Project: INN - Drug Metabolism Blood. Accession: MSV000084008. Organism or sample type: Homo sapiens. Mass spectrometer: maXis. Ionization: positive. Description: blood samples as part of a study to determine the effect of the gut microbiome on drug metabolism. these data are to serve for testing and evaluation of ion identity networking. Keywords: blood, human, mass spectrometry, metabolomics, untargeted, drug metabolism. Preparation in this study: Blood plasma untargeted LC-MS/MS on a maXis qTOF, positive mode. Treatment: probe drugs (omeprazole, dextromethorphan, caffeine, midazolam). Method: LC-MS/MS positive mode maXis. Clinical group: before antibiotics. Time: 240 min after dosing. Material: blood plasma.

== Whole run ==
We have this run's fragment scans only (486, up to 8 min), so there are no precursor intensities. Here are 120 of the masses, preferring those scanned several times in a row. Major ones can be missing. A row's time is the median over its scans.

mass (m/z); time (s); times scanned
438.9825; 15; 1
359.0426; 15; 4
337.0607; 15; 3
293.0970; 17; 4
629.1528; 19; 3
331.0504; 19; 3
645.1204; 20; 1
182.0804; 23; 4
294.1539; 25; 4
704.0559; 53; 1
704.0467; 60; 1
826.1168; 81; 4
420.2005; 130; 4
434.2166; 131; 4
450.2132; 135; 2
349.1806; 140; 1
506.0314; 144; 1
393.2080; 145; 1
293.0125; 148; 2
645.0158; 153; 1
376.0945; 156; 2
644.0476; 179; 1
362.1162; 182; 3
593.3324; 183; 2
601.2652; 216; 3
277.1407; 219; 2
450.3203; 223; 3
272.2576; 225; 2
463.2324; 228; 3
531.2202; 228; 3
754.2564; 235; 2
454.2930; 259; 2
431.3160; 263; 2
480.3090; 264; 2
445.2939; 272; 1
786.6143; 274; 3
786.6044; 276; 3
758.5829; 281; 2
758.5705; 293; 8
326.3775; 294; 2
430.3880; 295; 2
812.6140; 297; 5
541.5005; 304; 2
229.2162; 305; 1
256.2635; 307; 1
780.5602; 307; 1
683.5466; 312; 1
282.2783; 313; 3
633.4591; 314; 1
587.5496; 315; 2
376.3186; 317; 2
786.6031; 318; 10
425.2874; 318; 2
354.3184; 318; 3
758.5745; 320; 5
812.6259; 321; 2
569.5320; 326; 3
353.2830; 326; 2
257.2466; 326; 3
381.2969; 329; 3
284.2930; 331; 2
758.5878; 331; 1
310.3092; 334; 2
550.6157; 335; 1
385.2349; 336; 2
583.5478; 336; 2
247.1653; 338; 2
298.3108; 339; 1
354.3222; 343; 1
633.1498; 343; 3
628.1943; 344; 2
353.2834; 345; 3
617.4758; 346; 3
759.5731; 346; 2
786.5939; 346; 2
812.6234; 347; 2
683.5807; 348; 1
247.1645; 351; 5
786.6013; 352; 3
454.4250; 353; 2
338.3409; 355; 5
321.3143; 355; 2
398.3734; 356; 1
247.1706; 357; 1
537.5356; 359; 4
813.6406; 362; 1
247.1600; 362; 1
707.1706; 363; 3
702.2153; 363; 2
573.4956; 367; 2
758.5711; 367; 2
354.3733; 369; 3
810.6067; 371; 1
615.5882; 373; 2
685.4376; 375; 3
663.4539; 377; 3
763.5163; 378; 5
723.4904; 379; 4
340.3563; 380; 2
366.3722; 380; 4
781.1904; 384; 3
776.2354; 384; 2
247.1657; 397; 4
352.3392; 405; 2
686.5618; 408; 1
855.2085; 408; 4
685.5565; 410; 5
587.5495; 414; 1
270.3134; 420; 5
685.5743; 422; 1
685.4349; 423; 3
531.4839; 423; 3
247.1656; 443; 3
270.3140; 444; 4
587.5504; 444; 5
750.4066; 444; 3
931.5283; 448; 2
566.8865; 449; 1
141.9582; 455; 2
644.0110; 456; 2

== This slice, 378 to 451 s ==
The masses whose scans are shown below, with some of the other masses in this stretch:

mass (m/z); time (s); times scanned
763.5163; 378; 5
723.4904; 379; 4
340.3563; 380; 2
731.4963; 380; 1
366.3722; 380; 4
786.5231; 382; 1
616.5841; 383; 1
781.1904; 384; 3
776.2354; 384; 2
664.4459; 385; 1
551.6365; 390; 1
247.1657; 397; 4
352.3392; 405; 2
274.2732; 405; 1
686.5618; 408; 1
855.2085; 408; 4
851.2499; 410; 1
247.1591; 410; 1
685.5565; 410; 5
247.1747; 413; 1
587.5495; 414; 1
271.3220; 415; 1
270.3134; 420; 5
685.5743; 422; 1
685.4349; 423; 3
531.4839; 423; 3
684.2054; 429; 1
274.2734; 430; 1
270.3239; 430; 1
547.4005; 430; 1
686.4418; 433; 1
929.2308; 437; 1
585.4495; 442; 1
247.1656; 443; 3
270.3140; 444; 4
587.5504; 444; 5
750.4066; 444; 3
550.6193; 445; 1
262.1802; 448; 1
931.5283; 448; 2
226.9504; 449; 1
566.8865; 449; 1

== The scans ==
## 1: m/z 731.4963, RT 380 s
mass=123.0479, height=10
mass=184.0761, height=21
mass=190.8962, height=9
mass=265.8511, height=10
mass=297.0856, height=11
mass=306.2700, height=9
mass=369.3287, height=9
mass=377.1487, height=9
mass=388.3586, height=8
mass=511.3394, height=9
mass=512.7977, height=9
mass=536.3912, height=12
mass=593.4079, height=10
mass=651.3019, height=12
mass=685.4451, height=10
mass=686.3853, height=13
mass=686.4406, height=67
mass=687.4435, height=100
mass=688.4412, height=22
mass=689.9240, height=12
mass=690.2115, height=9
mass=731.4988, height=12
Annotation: Tentative composition C41H73NaO7P+. This ion alone may not settle the call.

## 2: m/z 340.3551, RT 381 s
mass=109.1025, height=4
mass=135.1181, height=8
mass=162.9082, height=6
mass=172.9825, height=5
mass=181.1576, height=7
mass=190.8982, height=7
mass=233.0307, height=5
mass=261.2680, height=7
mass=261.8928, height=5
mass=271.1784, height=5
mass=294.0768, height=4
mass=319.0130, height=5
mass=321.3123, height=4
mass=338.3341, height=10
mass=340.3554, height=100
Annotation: Tentative composition C22H46NO+. This scan alone may not settle the call.

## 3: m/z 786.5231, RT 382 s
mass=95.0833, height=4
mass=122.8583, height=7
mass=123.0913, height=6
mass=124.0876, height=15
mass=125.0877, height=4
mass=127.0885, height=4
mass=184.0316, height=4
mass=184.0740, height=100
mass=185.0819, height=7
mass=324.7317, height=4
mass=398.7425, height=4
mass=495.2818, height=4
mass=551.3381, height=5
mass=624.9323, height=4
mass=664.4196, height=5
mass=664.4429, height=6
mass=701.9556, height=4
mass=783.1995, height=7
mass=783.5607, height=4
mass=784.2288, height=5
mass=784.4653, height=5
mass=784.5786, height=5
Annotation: A weak lead: PC 34:4;O2, C42H76NO10P, [M+H]+. This scan alone may not settle the call.

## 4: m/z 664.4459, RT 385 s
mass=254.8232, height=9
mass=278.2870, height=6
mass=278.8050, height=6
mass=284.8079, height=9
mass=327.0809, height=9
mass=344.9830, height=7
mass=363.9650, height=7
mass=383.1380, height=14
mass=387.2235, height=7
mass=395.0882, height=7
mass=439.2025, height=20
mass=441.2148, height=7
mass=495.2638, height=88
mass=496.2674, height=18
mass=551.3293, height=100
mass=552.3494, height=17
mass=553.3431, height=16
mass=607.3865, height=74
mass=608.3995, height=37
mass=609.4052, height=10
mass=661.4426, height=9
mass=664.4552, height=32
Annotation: Ranked ion formulas (unconfirmed): C34H68NO7P2+, score 0.08.

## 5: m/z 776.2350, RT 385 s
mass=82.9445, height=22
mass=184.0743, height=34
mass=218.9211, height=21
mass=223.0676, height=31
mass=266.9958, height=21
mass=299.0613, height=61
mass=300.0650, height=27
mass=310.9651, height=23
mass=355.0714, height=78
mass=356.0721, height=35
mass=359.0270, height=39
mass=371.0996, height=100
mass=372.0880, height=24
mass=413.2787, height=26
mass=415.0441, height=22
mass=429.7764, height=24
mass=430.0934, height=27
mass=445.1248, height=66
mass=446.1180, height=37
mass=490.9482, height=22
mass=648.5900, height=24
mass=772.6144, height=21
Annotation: Likely siloxane background ion. This scan alone may not settle the call.

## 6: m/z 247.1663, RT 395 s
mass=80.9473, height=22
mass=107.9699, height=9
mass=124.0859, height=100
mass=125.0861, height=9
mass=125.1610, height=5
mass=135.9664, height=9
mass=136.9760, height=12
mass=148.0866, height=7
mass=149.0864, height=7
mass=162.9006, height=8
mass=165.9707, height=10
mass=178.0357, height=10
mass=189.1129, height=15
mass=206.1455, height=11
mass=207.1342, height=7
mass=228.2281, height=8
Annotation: Tentative composition C12H19N6+. This scan alone may not settle the call.

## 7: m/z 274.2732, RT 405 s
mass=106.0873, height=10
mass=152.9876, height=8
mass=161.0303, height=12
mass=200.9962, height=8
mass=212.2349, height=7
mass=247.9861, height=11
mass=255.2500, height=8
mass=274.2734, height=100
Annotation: Tentative composition C16H36NO2+. This scan alone may not settle the call.

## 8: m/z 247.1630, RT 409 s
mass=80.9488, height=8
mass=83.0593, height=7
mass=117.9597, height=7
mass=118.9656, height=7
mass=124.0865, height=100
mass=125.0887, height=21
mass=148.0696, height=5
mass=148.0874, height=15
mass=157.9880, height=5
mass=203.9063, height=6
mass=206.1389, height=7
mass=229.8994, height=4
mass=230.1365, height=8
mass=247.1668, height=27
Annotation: The ion at 124.0865 would be the monomer if this is a proton-bound dimer. Ranked ion formulas (unconfirmed): C11H23N2O4+, score 0.54. Assuming C11H23N2O4+: peaks explained: 230.1365 C11H20NO4+, 206.1389 C9H20NO4+, 83.0593 C4H7N2+. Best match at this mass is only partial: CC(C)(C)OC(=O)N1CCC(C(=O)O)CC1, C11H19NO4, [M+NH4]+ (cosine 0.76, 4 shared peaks).

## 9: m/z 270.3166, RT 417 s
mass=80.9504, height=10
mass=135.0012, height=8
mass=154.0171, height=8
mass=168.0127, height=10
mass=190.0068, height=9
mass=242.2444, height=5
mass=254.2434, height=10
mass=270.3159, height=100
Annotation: Tentative composition C18H40N+. This scan alone may not settle the call.

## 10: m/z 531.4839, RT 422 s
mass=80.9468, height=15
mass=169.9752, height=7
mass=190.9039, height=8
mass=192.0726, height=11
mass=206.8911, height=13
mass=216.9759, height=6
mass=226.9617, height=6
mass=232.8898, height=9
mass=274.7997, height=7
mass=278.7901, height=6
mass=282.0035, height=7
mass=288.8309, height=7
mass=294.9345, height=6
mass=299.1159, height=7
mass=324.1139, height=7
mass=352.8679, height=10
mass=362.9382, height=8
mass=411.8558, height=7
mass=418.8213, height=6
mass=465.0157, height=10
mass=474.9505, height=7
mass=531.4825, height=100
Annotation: Ion formula C32H64N2NaO2+; adduct and structure open. This ion alone may not settle the call.

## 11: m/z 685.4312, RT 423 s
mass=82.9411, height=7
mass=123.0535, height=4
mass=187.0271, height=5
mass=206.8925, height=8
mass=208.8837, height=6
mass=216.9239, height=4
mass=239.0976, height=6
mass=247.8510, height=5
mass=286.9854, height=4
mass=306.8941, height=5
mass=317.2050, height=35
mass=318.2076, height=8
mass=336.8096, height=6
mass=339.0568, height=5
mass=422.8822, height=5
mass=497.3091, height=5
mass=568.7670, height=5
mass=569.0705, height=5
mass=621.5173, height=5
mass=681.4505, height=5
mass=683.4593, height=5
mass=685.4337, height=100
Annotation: Likely siloxane background ion. This scan alone may not settle the call.

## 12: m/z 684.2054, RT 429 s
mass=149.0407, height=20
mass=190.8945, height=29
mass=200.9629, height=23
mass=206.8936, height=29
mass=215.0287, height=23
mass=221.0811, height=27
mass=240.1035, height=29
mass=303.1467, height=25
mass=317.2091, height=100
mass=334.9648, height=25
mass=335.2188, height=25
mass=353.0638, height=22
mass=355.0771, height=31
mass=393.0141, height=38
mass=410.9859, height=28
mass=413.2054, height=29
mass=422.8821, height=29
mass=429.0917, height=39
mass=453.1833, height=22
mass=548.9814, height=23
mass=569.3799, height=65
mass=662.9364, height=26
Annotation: Likely siloxane background ion. This scan alone may not settle the call.

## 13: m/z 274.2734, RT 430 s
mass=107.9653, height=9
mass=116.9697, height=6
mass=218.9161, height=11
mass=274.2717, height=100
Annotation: Tentative composition C16H36NO2+. This scan alone may not settle the call.

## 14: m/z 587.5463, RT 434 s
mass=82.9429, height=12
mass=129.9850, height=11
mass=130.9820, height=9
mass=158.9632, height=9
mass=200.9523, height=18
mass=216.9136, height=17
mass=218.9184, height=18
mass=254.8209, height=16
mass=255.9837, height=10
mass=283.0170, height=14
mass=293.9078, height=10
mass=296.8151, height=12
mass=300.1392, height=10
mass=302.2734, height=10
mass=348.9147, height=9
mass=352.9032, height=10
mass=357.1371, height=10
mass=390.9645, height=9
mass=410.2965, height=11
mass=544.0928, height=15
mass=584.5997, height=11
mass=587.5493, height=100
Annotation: Tentative composition C36H72N2NaO2+. This ion alone may not settle the call. Much of the strong signal is not assigned to this ion.

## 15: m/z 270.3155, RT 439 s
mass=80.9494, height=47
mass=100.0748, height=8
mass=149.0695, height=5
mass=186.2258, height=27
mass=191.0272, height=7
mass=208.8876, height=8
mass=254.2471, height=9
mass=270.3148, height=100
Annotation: Tentative composition C18H40N+.

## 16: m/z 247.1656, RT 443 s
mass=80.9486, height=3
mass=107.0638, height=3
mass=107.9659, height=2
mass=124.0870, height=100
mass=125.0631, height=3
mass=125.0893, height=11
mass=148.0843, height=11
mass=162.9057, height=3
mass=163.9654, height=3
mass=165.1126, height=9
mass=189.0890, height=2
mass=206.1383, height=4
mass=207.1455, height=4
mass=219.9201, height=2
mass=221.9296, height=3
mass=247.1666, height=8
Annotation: Tentative composition C12H19N6+. This scan alone may not settle the call.

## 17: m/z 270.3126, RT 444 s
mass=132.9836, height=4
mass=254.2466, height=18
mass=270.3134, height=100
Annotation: Ion formula C18H40N+; adduct and structure open. This scan alone may not settle the call.

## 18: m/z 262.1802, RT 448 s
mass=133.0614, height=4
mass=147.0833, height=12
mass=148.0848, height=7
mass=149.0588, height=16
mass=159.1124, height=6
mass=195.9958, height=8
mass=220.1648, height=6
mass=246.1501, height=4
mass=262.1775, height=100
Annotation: Fragment formulas: 246.1501 C15H20NO2+, 149.0588 C9H9O2+. Tentative composition C16H24NO2+.

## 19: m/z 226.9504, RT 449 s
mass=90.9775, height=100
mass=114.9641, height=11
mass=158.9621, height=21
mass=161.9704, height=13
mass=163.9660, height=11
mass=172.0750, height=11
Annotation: Likely salt cluster ion. This scan alone may not settle the call.

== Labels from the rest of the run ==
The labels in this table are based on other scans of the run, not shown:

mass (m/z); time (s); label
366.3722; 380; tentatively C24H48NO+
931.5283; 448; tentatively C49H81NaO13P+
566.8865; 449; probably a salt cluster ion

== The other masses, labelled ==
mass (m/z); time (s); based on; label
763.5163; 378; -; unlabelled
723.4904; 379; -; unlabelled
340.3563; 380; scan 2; tentatively C22H46NO+
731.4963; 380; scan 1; tentatively C41H73NaO7P+
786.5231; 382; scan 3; tentatively PC 34:4;O2, C42H76NO10P [M+H]+
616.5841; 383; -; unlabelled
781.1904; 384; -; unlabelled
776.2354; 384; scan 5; probably a siloxane background ion
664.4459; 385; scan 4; unlabelled
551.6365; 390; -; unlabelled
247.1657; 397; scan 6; tentatively C12H19N6+
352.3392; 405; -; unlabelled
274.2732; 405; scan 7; tentatively C16H36NO2+
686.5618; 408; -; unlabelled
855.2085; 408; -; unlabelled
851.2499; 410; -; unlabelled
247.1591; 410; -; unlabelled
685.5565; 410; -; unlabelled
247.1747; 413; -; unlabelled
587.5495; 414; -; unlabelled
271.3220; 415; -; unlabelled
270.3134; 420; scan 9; tentatively C18H40N+
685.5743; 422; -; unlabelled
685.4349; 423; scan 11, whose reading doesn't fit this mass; unlabelled
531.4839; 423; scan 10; probably C32H64N2NaO2+
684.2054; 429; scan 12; probably a siloxane background ion
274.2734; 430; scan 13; tentatively C16H36NO2+
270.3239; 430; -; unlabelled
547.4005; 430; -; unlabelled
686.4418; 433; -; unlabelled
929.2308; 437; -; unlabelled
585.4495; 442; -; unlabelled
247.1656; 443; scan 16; tentatively C12H19N6+
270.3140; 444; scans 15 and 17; tentatively C18H40N+
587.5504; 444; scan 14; tentatively C36H72N2NaO2+ (the spectrum may be mixed)
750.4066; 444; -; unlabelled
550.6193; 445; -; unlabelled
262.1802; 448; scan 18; tentatively C16H24NO2+
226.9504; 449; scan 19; probably a salt cluster ion